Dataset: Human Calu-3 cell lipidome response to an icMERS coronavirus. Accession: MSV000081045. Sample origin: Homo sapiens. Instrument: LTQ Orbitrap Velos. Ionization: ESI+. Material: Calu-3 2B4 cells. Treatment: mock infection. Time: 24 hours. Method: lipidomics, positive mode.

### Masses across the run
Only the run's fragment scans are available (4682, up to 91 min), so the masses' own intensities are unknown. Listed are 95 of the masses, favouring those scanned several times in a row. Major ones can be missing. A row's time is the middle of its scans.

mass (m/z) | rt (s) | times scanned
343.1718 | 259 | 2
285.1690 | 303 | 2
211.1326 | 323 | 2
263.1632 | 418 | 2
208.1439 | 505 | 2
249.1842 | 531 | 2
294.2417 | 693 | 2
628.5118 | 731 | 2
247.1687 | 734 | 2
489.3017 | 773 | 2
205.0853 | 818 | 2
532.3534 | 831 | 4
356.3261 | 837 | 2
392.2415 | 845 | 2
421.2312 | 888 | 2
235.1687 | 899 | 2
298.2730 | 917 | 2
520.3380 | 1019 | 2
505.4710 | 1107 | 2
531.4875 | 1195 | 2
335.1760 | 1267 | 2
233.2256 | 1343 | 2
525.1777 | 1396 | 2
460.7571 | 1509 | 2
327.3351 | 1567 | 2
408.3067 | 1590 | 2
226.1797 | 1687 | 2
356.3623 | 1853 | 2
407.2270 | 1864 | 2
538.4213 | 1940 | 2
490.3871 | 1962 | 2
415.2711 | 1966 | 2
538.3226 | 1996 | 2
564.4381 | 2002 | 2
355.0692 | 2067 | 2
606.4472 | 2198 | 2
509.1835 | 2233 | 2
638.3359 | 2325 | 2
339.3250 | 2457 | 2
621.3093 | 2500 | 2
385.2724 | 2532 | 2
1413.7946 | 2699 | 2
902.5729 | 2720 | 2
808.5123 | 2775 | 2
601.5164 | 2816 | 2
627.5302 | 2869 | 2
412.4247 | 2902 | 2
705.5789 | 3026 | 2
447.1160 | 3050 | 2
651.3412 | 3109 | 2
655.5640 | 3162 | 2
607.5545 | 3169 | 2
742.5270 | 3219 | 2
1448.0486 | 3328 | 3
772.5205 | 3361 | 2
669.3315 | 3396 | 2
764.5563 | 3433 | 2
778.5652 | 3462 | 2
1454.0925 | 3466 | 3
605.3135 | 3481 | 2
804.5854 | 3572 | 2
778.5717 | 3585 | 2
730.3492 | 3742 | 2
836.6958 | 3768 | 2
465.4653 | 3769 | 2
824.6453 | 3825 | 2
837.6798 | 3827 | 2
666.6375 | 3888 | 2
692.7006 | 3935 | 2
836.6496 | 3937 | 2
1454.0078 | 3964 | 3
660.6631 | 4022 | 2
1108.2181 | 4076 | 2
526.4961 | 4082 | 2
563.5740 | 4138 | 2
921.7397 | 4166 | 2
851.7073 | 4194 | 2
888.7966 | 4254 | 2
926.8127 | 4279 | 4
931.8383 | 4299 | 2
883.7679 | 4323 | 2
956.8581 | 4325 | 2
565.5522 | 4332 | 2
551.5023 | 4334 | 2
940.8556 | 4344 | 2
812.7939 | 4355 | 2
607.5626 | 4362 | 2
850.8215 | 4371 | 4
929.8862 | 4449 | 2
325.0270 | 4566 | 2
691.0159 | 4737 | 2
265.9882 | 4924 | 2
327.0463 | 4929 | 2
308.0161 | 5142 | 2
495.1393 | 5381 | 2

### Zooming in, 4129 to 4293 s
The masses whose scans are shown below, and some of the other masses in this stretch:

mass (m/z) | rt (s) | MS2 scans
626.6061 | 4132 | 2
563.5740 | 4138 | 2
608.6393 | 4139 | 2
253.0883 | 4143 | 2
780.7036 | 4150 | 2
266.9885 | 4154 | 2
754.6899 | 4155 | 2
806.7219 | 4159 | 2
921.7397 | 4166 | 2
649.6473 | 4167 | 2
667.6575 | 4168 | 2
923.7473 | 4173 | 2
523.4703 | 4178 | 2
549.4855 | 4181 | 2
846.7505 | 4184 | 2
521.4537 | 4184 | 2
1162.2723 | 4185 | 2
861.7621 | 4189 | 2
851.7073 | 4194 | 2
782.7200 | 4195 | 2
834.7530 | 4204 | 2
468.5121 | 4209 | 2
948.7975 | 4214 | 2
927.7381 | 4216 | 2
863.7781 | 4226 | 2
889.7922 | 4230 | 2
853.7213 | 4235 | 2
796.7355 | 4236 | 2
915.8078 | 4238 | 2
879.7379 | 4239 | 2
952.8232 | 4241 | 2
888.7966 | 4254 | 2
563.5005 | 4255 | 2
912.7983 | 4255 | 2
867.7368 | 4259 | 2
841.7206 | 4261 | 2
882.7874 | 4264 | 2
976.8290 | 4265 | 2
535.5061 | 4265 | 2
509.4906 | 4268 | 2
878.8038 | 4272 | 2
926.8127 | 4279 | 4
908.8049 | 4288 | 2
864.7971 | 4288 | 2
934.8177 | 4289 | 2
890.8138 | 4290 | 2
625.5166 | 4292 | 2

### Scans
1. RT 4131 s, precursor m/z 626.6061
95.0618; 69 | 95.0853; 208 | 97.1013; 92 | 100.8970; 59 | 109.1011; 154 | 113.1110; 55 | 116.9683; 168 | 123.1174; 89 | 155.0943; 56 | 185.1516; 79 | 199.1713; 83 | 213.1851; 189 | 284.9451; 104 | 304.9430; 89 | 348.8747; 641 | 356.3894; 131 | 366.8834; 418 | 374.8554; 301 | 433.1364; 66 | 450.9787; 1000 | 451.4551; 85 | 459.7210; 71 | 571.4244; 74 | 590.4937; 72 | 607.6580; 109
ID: Best ion formula, uncertain: C39H80NO4+. A better scan would help confirm this. Some main peaks are unassigned, so the spectrum may be mixed.

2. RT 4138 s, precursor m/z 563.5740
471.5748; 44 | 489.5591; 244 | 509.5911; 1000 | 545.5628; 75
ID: Likely inorganic or metal-containing ion. A better scan would help confirm this.

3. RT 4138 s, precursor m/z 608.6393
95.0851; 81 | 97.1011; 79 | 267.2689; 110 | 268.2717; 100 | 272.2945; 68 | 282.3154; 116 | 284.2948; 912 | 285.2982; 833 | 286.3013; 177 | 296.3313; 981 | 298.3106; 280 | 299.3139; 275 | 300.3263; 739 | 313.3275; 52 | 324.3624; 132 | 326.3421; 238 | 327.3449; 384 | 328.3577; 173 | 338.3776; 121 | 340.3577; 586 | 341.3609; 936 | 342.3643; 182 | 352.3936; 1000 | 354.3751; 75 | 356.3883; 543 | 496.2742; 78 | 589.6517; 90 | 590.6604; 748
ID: Fragments with one fitting formula: 97.1011 C7H13+, 95.0851 C7H11+.

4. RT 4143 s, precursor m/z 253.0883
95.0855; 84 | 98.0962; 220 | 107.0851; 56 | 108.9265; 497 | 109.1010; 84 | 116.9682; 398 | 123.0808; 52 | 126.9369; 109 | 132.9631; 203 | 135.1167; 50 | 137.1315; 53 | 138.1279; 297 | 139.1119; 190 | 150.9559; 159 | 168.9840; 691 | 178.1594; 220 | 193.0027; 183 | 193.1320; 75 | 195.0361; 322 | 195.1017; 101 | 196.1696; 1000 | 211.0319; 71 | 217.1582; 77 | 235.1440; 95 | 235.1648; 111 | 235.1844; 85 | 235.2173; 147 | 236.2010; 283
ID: Fragments with one fitting formula: 139.1119 C9H15O+, 123.0808 C8H11O+, 109.1010 C8H13+, 107.0851 C8H11+, 95.0855 C7H11+.

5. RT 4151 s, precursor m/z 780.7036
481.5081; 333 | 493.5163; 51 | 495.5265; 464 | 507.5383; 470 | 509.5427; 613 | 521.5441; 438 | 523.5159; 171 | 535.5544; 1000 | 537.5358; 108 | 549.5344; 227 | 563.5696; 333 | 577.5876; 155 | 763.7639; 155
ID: Ion formula C48H94NO6+; adduct and structure open. A better scan would help confirm this.

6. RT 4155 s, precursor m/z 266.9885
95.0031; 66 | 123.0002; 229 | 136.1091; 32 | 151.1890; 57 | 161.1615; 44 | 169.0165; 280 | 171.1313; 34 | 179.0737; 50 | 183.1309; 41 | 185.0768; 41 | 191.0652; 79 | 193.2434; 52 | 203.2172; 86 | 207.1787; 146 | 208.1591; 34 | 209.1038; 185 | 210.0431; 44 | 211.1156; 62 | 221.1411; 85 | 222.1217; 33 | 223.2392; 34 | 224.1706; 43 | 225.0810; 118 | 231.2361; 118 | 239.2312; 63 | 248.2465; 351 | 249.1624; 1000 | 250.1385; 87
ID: Likely inorganic or metal-containing ion. A better scan would help confirm this.

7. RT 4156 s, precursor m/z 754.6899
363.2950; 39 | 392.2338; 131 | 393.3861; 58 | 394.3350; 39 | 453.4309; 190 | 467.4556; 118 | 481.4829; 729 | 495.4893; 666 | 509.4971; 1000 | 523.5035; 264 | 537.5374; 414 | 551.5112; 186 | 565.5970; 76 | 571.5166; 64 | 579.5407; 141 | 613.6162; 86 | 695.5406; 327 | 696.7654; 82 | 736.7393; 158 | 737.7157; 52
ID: Best ion formula, uncertain: C46H92NO6+.

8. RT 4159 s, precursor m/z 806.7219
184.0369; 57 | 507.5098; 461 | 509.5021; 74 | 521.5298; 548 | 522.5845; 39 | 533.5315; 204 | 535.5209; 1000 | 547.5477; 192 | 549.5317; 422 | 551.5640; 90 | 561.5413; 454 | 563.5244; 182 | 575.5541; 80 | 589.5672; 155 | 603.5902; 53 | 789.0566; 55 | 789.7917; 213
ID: Ion formula C50H96NO6+; adduct and structure open. A better scan would help confirm this.

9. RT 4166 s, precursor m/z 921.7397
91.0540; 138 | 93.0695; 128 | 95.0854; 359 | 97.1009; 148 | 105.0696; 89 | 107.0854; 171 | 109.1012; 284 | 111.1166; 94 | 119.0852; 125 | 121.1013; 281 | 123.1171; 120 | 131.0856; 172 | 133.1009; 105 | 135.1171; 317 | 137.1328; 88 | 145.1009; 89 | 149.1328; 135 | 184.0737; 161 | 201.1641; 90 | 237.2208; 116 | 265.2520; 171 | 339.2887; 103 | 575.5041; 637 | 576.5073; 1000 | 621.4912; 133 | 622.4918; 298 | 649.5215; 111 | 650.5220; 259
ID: Fragments with one fitting formula: 149.1328 C11H17+, 145.1009 C11H13+, 137.1328 C10H17+, 135.1171 C10H15+, 133.1009 C10H13+, 131.0856 C10H11+, 123.1171 C9H15+, 121.1013 C9H13+, 119.0852 C9H11+, 111.1166 C8H15+, 109.1012 C8H13+, 107.0854 C8H11+, 105.0696 C8H9+, 97.1009 C7H13+, 95.0854 C7H11+, 93.0695 C7H9+, 91.0540 C7H7+.

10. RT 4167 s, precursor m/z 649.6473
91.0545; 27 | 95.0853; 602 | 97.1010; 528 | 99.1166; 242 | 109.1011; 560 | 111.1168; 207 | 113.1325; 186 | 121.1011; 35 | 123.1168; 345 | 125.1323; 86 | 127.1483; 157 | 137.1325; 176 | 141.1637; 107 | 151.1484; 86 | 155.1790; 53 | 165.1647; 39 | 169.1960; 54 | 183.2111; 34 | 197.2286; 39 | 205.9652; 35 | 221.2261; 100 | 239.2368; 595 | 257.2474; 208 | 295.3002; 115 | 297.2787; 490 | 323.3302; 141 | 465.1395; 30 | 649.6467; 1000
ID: Candidate ion formulas, none certain: C43H85O3+ 0.89. Top candidate: [M+H]+ of C43H84O3. Assuming C43H85O3+: peaks explained: 323.3302 C22H43O+, 297.2787 C19H37O2+, 295.3002 C20H39O+, 257.2474 C16H33O2+, 239.2368 C16H31O+, 221.2261 C16H29+, 183.2111 C13H27+, 169.1960 C12H25+, 165.1647 C12H21+, 155.1790 C11H23+, 151.1484 C11H19+, 141.1637 C10H21+, 137.1325 C10H17+, 127.1483 C9H19+, 125.1323 C9H17+, 123.1168 C9H15+, 121.1011 C9H13+, 113.1325 C8H17+, 111.1168 C8H15+, 109.1011 C8H13+, 99.1166 C7H15+, 97.1010 C7H13+, 95.0853 C7H11+, 91.0545 C7H7+.

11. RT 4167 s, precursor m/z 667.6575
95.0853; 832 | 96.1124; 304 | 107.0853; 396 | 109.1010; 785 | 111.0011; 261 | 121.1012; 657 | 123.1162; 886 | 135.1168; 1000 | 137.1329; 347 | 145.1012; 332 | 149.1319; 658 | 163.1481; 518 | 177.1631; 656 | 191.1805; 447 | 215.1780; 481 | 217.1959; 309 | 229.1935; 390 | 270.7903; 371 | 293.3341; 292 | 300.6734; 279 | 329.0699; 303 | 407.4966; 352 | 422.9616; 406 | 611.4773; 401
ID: Best ion formula, uncertain: C43H87O4+. A better scan would help confirm this.
Fragment ions: 95.0853 = C7H11+; 107.0853 = C8H11+; 109.1010 = C8H13+; 121.1012 = C9H13+; 123.1162 = C9H15+; 135.1168 = C10H15+; 137.1329 = C10H17+; 145.1012 = C11H13+; 149.1319 = C11H17+; 163.1481 = C12H19+; 177.1631 = C13H21+; 191.1805 = C14H23+; 217.1959 = C16H25+

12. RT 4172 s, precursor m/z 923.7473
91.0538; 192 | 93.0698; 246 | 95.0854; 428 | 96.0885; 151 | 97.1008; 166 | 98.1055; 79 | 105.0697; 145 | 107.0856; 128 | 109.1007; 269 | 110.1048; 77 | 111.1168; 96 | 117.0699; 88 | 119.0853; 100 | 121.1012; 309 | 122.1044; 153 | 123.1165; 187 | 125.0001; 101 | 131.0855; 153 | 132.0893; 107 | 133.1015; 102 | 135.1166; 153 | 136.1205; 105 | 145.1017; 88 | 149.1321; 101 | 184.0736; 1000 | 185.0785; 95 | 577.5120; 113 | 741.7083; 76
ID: Fragments with one fitting formula: 149.1321 C11H17+, 145.1017 C11H13+, 135.1166 C10H15+, 133.1015 C10H13+, 131.0855 C10H11+, 123.1165 C9H15+, 121.1012 C9H13+, 119.0853 C9H11+, 117.0699 C9H9+, 111.1168 C8H15+, 109.1007 C8H13+, 107.0856 C8H11+, 105.0697 C8H9+, 97.1008 C7H13+, 95.0854 C7H11+, 93.0698 C7H9+, 91.0538 C7H7+. Possible markers: 91.0538 (benzyl or tropylium).

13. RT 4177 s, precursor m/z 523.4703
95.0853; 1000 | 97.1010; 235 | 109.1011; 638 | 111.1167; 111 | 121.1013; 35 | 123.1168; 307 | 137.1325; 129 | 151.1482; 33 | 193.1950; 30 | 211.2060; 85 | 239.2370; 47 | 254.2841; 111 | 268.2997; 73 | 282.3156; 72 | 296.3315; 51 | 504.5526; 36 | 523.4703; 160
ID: Best ion formula, uncertain: C33H63O4+.
Fragment ions: 95.0853 = C7H11+; 97.1010 = C7H13+; 109.1011 = C8H13+; 111.1167 = C8H15+; 123.1168 = C9H15+; 137.1325 = C10H17+; 211.2060 = C14H27O+; 239.2370 = C16H31O+; 523.4703 = C33H63O4+ (precursor)

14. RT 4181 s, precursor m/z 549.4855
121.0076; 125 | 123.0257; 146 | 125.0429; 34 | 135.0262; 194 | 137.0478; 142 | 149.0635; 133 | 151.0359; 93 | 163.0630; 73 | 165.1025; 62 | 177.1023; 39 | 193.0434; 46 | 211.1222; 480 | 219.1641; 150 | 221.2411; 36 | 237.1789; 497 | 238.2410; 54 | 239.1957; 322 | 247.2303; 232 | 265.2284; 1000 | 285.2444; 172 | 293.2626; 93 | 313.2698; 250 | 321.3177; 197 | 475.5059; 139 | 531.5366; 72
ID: Best ion formula, uncertain: C35H65O4+. A better scan would help confirm this.

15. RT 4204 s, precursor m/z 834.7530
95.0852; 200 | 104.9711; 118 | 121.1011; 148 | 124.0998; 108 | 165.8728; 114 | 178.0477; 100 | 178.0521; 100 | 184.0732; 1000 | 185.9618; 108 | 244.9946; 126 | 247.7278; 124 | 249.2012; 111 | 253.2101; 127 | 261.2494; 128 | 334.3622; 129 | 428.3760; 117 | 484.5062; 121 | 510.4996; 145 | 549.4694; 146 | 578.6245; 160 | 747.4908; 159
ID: Fragments with one fitting formula: 121.1011 C9H13+, 95.0852 C7H11+.

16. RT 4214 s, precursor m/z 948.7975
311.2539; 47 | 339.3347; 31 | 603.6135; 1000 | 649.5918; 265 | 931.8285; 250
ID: Best ion formula, uncertain: C61H106NO6+. A better scan would help confirm this.

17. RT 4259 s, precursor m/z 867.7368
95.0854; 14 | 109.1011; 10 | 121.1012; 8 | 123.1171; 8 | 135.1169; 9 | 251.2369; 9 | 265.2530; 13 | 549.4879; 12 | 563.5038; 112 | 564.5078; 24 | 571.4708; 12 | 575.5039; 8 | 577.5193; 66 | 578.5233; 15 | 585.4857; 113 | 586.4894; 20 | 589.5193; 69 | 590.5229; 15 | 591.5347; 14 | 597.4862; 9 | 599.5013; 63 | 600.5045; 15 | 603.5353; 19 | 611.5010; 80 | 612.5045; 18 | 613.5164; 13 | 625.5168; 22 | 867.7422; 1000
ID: Likely formula C54H100O6 ([M+Na]+, ion C54H100NaO6+). Likely class: Glycerolipids.
Fragment ions: 95.0854 = C7H11+; 109.1011 = C8H13+; 121.1012 = C9H13+; 123.1171 = C9H15+; 135.1169 = C10H15+; 251.2369 = C17H31O+; 265.2530 = C18H33O+; 563.5038 = C36H67O4+; 575.5039 = C37H67O4+; 597.4862 = C37H66NaO4+; 603.5353 = C39H71O4+; 611.5010 = C38H68NaO4+; 613.5164 = C38H70NaO4+; 625.5168 = C39H70NaO4+; 867.7422 = C54H100NaO6+ (precursor)

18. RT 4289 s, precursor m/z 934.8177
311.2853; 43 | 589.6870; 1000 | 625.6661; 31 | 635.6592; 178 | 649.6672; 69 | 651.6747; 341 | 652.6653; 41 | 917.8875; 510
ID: Best ion formula, uncertain: C61H108NO5+. A better scan would help confirm this.

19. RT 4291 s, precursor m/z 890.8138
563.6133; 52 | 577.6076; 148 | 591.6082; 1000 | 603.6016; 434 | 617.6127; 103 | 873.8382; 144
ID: Best ion formula, uncertain: C56H108NO6+.
Fragment ions: 563.6133 = C39H79O+; 591.6082 = C40H79O2+

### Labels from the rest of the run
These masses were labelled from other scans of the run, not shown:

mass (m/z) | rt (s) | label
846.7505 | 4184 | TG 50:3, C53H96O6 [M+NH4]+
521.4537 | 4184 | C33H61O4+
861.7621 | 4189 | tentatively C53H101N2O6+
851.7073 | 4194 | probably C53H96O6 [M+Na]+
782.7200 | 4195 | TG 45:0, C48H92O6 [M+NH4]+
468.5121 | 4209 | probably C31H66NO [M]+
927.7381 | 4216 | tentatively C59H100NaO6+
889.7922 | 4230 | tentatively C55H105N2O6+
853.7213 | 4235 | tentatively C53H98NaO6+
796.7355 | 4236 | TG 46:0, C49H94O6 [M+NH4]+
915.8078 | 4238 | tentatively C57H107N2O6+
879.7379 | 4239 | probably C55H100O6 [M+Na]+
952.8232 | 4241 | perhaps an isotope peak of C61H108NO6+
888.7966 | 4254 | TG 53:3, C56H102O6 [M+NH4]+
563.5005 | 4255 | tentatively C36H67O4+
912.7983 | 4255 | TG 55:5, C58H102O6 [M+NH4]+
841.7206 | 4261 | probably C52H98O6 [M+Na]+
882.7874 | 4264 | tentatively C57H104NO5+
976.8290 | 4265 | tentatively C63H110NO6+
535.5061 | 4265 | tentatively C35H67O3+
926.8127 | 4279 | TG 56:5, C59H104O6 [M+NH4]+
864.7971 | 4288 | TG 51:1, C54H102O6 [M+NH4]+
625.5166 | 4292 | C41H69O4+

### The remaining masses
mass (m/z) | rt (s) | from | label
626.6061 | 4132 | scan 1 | tentatively C39H80NO4+ (the spectrum may be mixed)
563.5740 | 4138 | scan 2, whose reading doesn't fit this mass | unlabelled
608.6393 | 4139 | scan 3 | unlabelled
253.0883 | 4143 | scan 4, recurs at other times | unlabelled (perhaps background, or a peak's tail)
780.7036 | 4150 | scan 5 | probably C48H94NO6+
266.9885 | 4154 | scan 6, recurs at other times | probably an inorganic or metal-containing ion (perhaps background, or a peak's tail)
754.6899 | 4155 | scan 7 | tentatively C46H92NO6+
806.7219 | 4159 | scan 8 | probably C50H96NO6+
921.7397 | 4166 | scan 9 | unlabelled
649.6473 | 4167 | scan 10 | unlabelled
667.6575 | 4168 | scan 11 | tentatively C43H87O4+
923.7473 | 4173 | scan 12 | unlabelled
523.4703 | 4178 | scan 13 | tentatively C33H63O4+
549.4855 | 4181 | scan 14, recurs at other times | tentatively C35H65O4+ (perhaps background, or a peak's tail)
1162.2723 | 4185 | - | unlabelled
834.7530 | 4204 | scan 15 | unlabelled
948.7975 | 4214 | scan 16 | tentatively C61H106NO6+
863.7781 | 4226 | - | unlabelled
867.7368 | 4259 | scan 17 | probably C54H100O6 [M+Na]+
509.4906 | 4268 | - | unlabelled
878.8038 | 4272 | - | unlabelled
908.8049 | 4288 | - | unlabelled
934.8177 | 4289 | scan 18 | tentatively C61H108NO5+
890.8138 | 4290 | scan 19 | tentatively C56H108NO6+